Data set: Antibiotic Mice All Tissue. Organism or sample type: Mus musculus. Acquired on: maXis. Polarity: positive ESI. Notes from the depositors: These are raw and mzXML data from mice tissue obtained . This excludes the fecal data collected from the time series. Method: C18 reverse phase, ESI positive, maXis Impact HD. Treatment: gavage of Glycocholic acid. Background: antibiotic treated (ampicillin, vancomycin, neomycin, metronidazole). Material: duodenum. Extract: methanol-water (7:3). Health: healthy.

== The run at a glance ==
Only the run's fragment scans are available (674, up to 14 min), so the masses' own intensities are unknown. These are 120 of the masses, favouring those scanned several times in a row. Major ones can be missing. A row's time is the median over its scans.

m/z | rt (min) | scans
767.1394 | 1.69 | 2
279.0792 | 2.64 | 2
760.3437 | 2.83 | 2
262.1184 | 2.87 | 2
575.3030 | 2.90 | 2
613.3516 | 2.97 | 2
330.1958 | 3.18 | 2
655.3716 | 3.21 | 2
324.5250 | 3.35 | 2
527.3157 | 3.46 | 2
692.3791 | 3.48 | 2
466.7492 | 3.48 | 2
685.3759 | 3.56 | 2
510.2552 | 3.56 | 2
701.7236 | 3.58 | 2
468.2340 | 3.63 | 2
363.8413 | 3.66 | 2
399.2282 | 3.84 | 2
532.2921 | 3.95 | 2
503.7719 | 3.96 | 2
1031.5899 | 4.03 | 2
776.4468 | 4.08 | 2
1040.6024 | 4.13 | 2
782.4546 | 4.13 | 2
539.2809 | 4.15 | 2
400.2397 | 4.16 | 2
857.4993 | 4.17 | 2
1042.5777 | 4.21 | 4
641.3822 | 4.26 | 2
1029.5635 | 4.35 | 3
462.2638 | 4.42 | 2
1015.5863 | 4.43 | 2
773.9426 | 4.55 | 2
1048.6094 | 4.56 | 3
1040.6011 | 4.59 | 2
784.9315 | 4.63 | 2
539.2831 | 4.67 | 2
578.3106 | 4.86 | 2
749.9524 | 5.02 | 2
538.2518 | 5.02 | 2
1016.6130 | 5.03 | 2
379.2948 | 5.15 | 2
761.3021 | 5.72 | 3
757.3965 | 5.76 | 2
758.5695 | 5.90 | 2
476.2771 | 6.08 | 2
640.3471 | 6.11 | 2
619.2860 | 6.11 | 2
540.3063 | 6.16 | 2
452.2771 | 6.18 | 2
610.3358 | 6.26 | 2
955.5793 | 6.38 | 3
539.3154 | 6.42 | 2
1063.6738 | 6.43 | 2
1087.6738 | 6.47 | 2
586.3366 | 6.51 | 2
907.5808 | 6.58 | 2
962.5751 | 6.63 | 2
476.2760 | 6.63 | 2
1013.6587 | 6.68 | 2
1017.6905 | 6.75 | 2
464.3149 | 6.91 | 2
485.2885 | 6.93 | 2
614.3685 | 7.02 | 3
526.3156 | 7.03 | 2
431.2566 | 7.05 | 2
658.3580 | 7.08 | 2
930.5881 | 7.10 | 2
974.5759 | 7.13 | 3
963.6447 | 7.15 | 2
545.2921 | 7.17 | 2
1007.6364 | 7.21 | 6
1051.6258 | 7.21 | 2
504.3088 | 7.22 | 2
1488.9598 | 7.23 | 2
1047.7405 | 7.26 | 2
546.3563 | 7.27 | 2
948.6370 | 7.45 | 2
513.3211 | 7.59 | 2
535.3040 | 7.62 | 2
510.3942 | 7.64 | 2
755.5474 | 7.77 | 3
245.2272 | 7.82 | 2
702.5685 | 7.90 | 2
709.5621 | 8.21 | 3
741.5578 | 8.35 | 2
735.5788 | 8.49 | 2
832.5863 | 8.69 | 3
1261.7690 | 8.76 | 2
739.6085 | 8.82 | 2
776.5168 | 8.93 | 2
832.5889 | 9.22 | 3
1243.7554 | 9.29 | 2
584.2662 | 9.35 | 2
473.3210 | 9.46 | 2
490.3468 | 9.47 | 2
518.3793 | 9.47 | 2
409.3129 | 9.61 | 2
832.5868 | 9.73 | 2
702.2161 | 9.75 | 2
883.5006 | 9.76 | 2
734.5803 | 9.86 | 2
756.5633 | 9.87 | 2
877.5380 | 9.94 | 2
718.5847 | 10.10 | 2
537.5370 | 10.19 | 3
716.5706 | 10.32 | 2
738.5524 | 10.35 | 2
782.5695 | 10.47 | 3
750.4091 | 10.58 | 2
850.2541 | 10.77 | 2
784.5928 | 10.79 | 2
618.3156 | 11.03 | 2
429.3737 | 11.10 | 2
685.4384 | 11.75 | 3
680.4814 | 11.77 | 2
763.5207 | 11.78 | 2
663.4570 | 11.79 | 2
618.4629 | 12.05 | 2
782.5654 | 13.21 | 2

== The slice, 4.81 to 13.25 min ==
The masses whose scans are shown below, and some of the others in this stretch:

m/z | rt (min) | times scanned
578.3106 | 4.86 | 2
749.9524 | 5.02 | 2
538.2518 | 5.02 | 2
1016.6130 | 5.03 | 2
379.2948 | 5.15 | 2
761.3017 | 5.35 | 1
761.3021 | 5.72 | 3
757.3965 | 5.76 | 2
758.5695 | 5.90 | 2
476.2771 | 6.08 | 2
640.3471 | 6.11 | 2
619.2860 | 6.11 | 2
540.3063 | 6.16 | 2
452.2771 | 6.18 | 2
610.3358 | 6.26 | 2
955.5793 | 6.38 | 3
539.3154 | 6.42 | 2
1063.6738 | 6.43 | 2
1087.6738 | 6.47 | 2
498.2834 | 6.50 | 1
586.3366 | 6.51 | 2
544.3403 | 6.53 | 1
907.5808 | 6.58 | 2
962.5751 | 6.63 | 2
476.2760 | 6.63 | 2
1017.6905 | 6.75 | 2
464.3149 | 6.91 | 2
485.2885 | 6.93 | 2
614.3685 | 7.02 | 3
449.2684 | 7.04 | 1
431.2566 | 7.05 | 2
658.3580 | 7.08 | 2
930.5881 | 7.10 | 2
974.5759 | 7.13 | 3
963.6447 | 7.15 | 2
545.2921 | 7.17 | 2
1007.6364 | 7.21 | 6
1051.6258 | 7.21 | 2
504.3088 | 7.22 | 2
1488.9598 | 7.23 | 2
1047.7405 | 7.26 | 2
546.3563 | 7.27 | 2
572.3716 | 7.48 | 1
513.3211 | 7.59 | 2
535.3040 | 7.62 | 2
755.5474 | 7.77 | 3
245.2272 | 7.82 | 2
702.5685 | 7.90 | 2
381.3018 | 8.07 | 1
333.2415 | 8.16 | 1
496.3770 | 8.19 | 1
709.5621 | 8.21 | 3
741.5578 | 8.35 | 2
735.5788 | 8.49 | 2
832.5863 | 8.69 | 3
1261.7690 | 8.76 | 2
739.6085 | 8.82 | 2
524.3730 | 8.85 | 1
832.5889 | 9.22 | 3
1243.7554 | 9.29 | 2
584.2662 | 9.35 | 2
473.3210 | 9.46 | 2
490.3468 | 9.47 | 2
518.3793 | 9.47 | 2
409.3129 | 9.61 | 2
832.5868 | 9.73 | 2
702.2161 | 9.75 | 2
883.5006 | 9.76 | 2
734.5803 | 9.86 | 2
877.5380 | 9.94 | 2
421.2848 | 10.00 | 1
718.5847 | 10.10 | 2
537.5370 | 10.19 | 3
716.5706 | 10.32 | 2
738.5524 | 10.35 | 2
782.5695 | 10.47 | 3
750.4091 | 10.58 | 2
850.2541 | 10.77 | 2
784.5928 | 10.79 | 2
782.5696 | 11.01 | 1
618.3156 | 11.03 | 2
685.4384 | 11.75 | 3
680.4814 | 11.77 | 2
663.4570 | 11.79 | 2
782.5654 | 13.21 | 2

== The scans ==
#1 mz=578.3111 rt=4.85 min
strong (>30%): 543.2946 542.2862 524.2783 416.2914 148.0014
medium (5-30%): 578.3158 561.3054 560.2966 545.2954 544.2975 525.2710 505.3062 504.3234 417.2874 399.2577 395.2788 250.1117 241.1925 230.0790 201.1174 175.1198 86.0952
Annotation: Tentative composition C29H49NNaO7S+. Confidence 0.80. Likely class: Steroids and steroid derivatives.

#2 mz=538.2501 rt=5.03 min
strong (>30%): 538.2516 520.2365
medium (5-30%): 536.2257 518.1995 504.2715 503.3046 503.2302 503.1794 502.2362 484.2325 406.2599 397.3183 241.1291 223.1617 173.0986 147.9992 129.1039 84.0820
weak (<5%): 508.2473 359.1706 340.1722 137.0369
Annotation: Losses from the precursor: H2O to 520.2365. By mass alone: 129.1039 C6H13N2O+, 84.0820 C5H10N+.

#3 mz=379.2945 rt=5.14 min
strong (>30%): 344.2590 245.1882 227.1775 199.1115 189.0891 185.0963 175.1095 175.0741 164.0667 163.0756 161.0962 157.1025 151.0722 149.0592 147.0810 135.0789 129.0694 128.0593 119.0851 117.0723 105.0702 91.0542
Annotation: Formula only (level 4): C22H38N2O3, [M+H]+.

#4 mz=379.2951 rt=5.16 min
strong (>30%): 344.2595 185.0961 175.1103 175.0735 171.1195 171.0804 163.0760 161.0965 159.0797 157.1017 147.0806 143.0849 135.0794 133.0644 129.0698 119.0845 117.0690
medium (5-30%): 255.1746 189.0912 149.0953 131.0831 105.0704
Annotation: Formula candidates: C22H39N2O3+, score 0.59. If right, neutral C22H38N2O3, [M+H]+. If C22H39N2O3+: fragment formulas: 163.0760 C10H11O2+, 147.0806 C10H11O+. Losses from the precursor: H2O + NH3 to 344.2595.

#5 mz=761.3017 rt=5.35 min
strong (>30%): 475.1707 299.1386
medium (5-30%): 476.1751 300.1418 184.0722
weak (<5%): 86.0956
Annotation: C39H45N4O12+; most likely C39H44N4O12 as [M+H]+. No structure assigned. Confidence 0.77. Likely class: Tetrapyrroles and derivatives.
Candidates for C39H44N4O12 [M+H]+, with the chance of each:
Bilirubin glucuronide, C=CC1=C(C)C(=Cc2[nH]c(Cc3[nH]c(C=C4NC(=O)C(C)=C4C=C)c(C)c3CCC(=O)O)c(CCC(=O)OC3OC(C(=O)O)C(O)C(O)C3O)c2C)NC1=O (0.16)
mono(glucosyluronic acid)bilirubin, C=CC1=C(C)C(=Cc2[nH]c(Cc3[nH]c(C=C4NC(=O)C(C)=C4C=C)c(C)c3CCC(=O)OC3OC(C(=O)O)C(O)C(O)C3O)c(CCC(=O)O)c2C)NC1=O (0.15)
C=CC1=C(C)C(=Cc2[nH]c(Cc3[nH]c(C=C4NC(=O)C(C)=C4C=C)c(C)c3CCC(=O)O)c(CCC(=O)OC3C(O)OC(C(=O)O)C(O)C3O)c2C)NC1=O (0.05)
none of these (0.64)

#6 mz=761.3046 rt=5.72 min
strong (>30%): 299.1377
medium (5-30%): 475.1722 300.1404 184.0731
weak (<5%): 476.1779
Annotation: [M+H]+ of C39H44N4O12; a weak lead is Bilirubin glucuronide, C=CC1=C(C)C(=Cc2[nH]c(Cc3[nH]c(C=C4NC(=O)C(C)=C4C=C)c(C)c3CCC(=O)O)c(CCC(=O)OC3OC(C(=O)O)C(O)C(O)C3O)c2C)NC1=O or something close to it. Confidence 0.52. Likely class: Tetrapyrroles and derivatives.
Candidates for C39H44N4O12 [M+H]+, with the chance of each:
Bilirubin glucuronide, C=CC1=C(C)C(=Cc2[nH]c(Cc3[nH]c(C=C4NC(=O)C(C)=C4C=C)c(C)c3CCC(=O)O)c(CCC(=O)OC3OC(C(=O)O)C(O)C(O)C3O)c2C)NC1=O (0.23)
mono(glucosyluronic acid)bilirubin, C=CC1=C(C)C(=Cc2[nH]c(Cc3[nH]c(C=C4NC(=O)C(C)=C4C=C)c(C)c3CCC(=O)OC3OC(C(=O)O)C(O)C(O)C3O)c(CCC(=O)O)c2C)NC1=O (0.21)
C=CC1=C(C)C(=Cc2[nH]c(Cc3[nH]c(C=C4NC(=O)C(C)=C4C=C)c(C)c3CCC(=O)O)c(CCC(=O)OC3C(O)C(O)OC(C(=O)O)C3O)c2C)NC1=O (0.03)
C=CC1=C(C)C(=Cc2[nH]c(Cc3[nH]c(C=C4NC(=O)C(C)=C4C=C)c(C)c3CCC(=O)O)c(CCC(=O)OC3C(O)OC(C(=O)O)C(O)C3O)c2C)NC1=O (0.03)
none of these (0.50)

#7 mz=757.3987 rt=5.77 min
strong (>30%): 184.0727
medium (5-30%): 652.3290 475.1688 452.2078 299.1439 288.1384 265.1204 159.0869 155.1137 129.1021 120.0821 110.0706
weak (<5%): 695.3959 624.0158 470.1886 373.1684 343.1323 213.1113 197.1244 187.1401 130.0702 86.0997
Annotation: No annotation.

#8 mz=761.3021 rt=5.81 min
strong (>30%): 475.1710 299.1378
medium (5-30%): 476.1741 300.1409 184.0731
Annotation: [M+H]+ of C39H44N4O12; a weak lead is Bilirubin glucuronide, C=CC1=C(C)C(=Cc2[nH]c(Cc3[nH]c(C=C4NC(=O)C(C)=C4C=C)c(C)c3CCC(=O)O)c(CCC(=O)OC3OC(C(=O)O)C(O)C(O)C3O)c2C)NC1=O or something close to it. Confidence 0.53. Likely class: Tetrapyrroles and derivatives.
Candidates for C39H44N4O12 [M+H]+, with the chance of each:
Bilirubin glucuronide, C=CC1=C(C)C(=Cc2[nH]c(Cc3[nH]c(C=C4NC(=O)C(C)=C4C=C)c(C)c3CCC(=O)O)c(CCC(=O)OC3OC(C(=O)O)C(O)C(O)C3O)c2C)NC1=O (0.23)
mono(glucosyluronic acid)bilirubin, C=CC1=C(C)C(=Cc2[nH]c(Cc3[nH]c(C=C4NC(=O)C(C)=C4C=C)c(C)c3CCC(=O)OC3OC(C(=O)O)C(O)C(O)C3O)c(CCC(=O)O)c2C)NC1=O (0.21)
C=CC1=C(C)C(=Cc2[nH]c(Cc3[nH]c(C=C4NC(=O)C(C)=C4C=C)c(C)c3CCC(=O)O)c(CCC(=O)OC3C(O)C(O)OC(C(=O)O)C3O)c2C)NC1=O (0.03)
C=CC1=C(C)C(=Cc2[nH]c(Cc3[nH]c(C=C4NC(=O)C(C)=C4C=C)c(C)c3CCC(=O)O)c(CCC(=O)OC3C(O)OC(C(=O)O)C(O)C3O)c2C)NC1=O (0.03)
none of these (0.50)

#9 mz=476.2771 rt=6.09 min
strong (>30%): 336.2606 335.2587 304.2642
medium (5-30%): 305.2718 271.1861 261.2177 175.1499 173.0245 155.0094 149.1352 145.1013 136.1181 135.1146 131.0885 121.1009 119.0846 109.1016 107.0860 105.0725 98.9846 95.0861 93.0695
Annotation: Assigned product ions: 335.2587 C21H35O3+, 304.2642 C20H34NO+. Fragments are those of a lysophosphatidylethanolamine. Mass fits LPE 18:3, C23H42NO7P, as [M+H]+. The chain is known only by its carbons and double bonds.

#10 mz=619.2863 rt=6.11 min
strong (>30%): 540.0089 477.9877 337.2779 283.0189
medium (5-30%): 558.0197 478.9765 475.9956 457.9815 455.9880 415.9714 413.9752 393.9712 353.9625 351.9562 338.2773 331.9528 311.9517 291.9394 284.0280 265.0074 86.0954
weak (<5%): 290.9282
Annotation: Probably LPI 18:2, C27H49O12P, as [M+Na]+. Some main peaks are unassigned, so the spectrum may be mixed.

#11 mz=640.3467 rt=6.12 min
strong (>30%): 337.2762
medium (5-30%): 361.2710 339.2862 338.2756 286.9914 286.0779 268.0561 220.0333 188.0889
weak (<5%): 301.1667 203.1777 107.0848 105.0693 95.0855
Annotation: Ion formula C29H55NO12P+; adduct and structure open. Confidence 1.00. Likely class: Glycerophospholipids.

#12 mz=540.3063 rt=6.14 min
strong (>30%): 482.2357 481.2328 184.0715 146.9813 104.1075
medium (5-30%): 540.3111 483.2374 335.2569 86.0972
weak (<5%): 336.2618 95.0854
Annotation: Assigned product ions: 481.2328 C23H39NaO7P+, 146.9813 C2H5NaO4P+, 104.1075 C5H14NO+, 95.0854 C7H11+, 86.0972 C5H12N+. Ion formula C26H48NNaO7P+; adduct and structure open. Confidence 0.99. Likely class: Glycerophospholipids.

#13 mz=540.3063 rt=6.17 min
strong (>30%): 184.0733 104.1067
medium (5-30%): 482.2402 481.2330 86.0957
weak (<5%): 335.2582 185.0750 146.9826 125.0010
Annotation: Tentative composition C26H48NNaO7P+. Confidence 0.63.

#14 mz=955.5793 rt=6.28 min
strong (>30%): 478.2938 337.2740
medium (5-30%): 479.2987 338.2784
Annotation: Tentative composition C46H89N2O14P2+. Confidence 0.87. Likely class: Glycerophospholipids.

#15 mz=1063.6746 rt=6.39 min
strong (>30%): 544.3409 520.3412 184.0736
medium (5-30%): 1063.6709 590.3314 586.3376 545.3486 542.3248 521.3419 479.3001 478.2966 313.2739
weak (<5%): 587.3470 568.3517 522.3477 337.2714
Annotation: Tentative composition C52H100N2NaO14P2+. What was isolated is the M+2 isotope of that ion.

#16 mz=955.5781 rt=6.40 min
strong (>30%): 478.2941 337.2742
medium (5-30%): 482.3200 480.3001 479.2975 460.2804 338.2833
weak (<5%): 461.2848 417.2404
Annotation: Tentative composition C46H89N2O14P2+. Confidence 0.82. Likely class: Glycerophospholipids.

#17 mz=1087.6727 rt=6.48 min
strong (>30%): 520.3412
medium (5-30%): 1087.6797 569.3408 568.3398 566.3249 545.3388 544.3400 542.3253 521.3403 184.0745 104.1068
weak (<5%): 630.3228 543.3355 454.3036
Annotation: Ion formula C56H101N2O14P2+; adduct and structure open. This scan alone may not settle the call. Some main peaks are unassigned, so the spectrum may be mixed.

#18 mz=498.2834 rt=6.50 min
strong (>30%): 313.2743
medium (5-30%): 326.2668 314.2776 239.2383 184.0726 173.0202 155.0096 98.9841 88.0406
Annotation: Ion formula C22H45NO9P+; adduct and structure open. Confidence 1.00. Likely class: Glycerophospholipids.

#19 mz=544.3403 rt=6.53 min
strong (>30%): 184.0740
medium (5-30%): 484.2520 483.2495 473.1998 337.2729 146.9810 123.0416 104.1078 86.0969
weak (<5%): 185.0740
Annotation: Ion formula C28H51NO7P+; adduct and structure open. Confidence 1.00. Likely class: Glycerophospholipids.

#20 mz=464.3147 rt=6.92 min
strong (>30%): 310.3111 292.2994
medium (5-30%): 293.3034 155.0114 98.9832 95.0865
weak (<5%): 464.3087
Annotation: Level 3: C23H46NO6P | [M+H]+ | LPE O-18:2 or isomer. The chain is known only by its carbons and double bonds. Belongs to ether lysophosphatidylethanolamine.

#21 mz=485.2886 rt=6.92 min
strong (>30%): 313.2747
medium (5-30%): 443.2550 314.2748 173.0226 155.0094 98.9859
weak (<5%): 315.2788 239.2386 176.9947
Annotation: C22H45O9P, [M+H]+: LPG 16:0 or an isomer (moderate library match). Belongs to lysophosphatidylglycerol.

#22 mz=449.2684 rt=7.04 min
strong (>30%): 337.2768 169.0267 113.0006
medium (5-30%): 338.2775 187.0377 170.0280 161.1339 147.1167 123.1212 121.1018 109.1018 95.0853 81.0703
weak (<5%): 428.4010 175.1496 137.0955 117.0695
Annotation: C22H42O7P+; most likely C22H41O7P as [M+H]+. No structure assigned. Confidence 0.91. Likely class: Glycerophospholipids.
Candidates for C22H41O7P [M+H]+, with the chance of each:
CCCCCC=CCC=CCCCCCCCC(=O)OCC(O)COP(=O)(O)OC (0.48)
CCCCCC=CCC=CCCCCCCCC(=O)OC(CO)COP(=O)(O)OC (in silico) (0.05)
none of these (0.47)

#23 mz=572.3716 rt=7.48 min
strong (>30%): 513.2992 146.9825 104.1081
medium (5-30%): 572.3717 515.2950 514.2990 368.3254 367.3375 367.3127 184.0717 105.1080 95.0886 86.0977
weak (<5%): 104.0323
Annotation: Fragments: 513.2992 C25H47NaO7P+, 104.1081 C5H14NO+. C28H56NNaO7P+; most likely C28H56NO7P as [M+Na]+. No structure assigned. Confidence 0.97. Likely class: Glycerophospholipids.

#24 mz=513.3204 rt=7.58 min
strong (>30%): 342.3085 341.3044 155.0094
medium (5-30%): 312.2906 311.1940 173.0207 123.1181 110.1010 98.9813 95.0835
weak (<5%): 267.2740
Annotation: Probably LPG 18:0, C24H49O9P, as [M+H]+. Confidence 0.75.

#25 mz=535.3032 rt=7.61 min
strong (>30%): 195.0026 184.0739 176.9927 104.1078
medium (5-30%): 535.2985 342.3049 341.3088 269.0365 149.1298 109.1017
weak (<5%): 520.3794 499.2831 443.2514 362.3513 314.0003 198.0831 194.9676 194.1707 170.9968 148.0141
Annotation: Elutes with scan 24, and the two masses fit one molecule, C24H49O9P, as [M+H]+ there and [M+Na]+ here. Going by this scan only: By mass alone: 109.1017 C8H13+, 104.1078 C5H14NO+.

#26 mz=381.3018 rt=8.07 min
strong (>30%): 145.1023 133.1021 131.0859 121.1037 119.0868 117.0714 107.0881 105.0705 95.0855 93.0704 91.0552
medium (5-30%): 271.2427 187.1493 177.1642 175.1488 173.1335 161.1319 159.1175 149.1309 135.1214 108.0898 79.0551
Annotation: Tentatively the lipid MG 20:3 (C23H40O4, [M+H]+). Confidence 0.55.

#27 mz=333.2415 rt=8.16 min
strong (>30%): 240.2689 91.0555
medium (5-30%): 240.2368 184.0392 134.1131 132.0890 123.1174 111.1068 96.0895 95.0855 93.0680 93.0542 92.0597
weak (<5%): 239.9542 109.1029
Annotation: By mass alone: 123.1174 C9H15+, 93.0542 C3H9O3+.

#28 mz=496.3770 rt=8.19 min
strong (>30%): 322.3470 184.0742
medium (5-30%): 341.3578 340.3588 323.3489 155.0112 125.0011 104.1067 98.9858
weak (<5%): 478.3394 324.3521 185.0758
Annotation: C25H55NO6P+; most likely C25H54NO6P as [M+H]+. No structure assigned. Confidence 0.76.

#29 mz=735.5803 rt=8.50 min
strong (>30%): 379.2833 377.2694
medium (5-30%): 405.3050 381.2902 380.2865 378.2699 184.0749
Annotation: Ion formula C42H80NaO8+; adduct and structure open. Confidence 0.91.

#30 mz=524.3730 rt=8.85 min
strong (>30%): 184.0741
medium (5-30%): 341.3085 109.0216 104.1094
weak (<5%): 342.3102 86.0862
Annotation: Ion formula C26H55NO7P+; adduct and structure open. Confidence 1.00. Likely class: Glycerophospholipids.

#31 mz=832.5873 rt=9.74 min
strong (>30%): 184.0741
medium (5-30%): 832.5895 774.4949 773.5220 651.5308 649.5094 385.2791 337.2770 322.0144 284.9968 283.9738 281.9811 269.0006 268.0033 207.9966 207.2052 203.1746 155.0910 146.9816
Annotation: C48H83NO8P+; most likely C48H82NO8P as [M+H]+. No structure assigned. Confidence 1.00. Likely class: Glycerophospholipids.

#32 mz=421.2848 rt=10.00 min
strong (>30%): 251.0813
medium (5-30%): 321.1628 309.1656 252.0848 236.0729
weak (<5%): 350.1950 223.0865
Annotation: Assigned ions: 321.1628 C20H21N2O2+, 251.0813 C15H11N2O2+, 236.0729 C15H10NO2+. C27H37N2O2+; most likely C27H36N2O2 as [M+H]+. No structure assigned. Confidence 0.96. Likely class: Anthracenes.
Candidates for C27H36N2O2 [M+H]+, with the chance of each:
1-(2-ethylhexylamino)-4-(pentylamino)anthracene-9,10-dione, CCCCCNc1ccc(NCC(CC)CCCC)c2c1C(=O)c1ccccc1C2=O (0.10)
CCCCCCCCNc1ccc(NCCCCC)c2c1C(=O)c1ccccc1C2=O (in silico) (0.09)
CCCCC(CC)CNc1ccc(NCCC(C)C)c2c1C(=O)c1ccccc1C2=O (0.09)
none of these (0.72)

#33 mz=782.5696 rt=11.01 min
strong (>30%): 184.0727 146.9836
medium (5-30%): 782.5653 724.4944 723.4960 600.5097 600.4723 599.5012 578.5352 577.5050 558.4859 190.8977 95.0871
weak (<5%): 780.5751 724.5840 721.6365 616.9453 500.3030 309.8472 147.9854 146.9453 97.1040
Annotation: C42H82NNaO8P+; most likely C42H82NO8P as [M+Na]+. No structure assigned. Confidence 0.87.

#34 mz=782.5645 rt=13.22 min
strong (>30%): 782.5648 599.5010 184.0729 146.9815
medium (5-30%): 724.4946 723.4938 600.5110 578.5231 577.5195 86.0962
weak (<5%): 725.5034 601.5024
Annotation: Ion formula C42H82NNaO8P+; adduct and structure open. Confidence 0.97. Likely class: Glycerophospholipids.

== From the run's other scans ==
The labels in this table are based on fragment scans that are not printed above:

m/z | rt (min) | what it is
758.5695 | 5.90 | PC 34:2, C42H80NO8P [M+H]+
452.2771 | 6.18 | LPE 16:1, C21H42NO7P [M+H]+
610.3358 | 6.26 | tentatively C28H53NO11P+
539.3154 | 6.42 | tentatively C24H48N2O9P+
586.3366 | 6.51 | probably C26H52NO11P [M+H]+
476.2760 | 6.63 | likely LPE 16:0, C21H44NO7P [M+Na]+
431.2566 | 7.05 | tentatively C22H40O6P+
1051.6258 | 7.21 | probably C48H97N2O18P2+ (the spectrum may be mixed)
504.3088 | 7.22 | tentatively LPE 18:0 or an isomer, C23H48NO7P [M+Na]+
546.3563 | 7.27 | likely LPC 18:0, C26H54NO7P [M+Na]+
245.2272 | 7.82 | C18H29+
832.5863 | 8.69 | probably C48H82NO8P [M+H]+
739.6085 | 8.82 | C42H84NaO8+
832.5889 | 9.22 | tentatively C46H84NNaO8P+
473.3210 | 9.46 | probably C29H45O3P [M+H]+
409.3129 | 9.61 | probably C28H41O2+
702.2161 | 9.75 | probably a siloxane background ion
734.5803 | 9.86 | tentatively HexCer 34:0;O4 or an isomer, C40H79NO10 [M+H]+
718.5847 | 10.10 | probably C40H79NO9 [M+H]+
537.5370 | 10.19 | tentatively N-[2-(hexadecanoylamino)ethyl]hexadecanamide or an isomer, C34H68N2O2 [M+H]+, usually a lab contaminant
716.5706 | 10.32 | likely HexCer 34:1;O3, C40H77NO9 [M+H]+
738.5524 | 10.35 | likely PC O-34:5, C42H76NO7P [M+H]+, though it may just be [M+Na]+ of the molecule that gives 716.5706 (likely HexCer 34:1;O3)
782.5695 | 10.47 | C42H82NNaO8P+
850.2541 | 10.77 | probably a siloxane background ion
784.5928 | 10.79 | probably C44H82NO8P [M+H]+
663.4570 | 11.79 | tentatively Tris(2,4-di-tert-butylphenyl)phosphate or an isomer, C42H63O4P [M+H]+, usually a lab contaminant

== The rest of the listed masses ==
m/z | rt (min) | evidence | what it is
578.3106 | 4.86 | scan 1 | tentatively C29H49NNaO7S+
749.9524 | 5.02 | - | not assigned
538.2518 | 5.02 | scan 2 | not assigned
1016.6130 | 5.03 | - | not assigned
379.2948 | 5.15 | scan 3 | probably C22H38N2O3 [M+H]+
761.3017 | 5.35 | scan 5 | probably C39H44N4O12 [M+H]+
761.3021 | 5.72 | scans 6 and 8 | tentatively Bilirubin glucuronide or an isomer, C39H44N4O12 [M+H]+
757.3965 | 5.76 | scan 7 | not assigned
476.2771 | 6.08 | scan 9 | LPE 18:3, C23H42NO7P [M+H]+
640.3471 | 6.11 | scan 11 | C29H55NO12P+
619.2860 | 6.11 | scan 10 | likely LPI 18:2, C27H49O12P [M+Na]+ (the spectrum may be mixed)
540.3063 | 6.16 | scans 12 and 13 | C26H48NNaO7P+
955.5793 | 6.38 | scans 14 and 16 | tentatively C46H89N2O14P2+
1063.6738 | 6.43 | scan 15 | perhaps an isotope peak of C52H100N2NaO14P2+
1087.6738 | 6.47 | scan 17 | probably C56H101N2O14P2+ (the spectrum may be mixed)
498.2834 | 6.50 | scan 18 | C22H45NO9P+
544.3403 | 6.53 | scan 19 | C28H51NO7P+
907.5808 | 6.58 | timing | probably [2M+H]+ of the molecule that gives 476.2760 (likely LPE 16:0)
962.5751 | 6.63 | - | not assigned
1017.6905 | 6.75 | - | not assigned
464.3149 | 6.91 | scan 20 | tentatively LPE O-18:2 or an isomer, C23H46NO6P [M+H]+
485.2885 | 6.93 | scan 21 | tentatively LPG 16:0 or an isomer, C22H45O9P [M+H]+
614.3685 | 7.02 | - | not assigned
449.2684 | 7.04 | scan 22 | probably C22H41O7P [M+H]+
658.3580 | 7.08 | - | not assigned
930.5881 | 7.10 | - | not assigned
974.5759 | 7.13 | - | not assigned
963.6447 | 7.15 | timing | probably [2M+H]+ of the molecule that gives 504.3088 (tentatively LPE 18:0 or an isomer)
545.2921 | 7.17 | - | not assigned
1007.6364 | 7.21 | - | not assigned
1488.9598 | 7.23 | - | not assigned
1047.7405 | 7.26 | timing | probably [2M+H]+ of the molecule that gives 546.3563 (likely LPC 18:0)
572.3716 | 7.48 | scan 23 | probably C28H56NO7P [M+Na]+
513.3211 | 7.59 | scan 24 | likely LPG 18:0, C24H49O9P [M+H]+
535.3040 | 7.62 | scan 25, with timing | probably [M+Na]+ of the molecule that gives 513.3211 (likely LPG 18:0)
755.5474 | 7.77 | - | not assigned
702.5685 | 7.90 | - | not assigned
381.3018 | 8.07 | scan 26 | tentatively MG 20:3, C23H40O4 [M+H]+
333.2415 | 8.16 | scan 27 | not assigned
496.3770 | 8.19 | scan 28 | probably C25H54NO6P [M+H]+
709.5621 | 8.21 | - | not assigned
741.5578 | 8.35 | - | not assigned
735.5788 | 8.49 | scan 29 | C42H80NaO8+
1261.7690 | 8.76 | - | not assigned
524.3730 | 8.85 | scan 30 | C26H55NO7P+
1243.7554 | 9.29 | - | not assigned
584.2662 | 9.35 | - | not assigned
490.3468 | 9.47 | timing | probably [M+NH4]+ of the molecule that gives 473.3210 (C29H45O3P)
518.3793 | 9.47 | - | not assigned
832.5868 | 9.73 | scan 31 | probably C48H82NO8P [M+H]+
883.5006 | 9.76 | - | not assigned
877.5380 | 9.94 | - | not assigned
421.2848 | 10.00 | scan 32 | probably C27H36N2O2 [M+H]+
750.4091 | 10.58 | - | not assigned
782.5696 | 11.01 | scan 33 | probably C42H82NO8P [M+Na]+
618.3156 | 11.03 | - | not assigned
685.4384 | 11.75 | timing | probably [M+Na]+ of the molecule that gives 663.4570 (tentatively Tris(2,4-di-tert-butylphenyl)phosphate or an isomer), usually a lab contaminant
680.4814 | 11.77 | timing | probably [M+NH4]+ of the molecule that gives 663.4570 (tentatively Tris(2,4-di-tert-butylphenyl)phosphate or an isomer), usually a lab contaminant
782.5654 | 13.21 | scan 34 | C42H82NNaO8P+

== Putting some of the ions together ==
- At 6.63 min, 2 masses probably come from one molecule, likely LPE 16:0 (C21H44NO7P): 476.2760 [M+Na]+ and 907.5808 [2M+H]+.
- At 7.22 min, 2 masses probably come from one molecule, tentatively LPE 18:0 or an isomer (C23H48NO7P): 504.3088 [M+Na]+ and 963.6447 [2M+H]+.
- At 7.27 min, 2 masses probably come from one molecule, likely LPC 18:0 (C26H54NO7P): 546.3563 [M+Na]+ and 1047.7405 [2M+H]+.
- At 7.59 min, 2 masses probably come from one molecule, likely LPG 18:0 (C24H49O9P): 513.3211 [M+H]+ and 535.3040 [M+Na]+.
- At 9.46 min, 2 masses probably come from one molecule, C29H45O3P: 473.3210 [M+H]+ and 490.3468 [M+NH4]+.
- At 11.79 min, 3 masses probably come from one molecule, tentatively Tris(2,4-di-tert-butylphenyl)phosphate or an isomer (C42H63O4P), usually a lab contaminant: 663.4570 [M+H]+, 685.4384 [M+Na]+ and 680.4814 [M+NH4]+.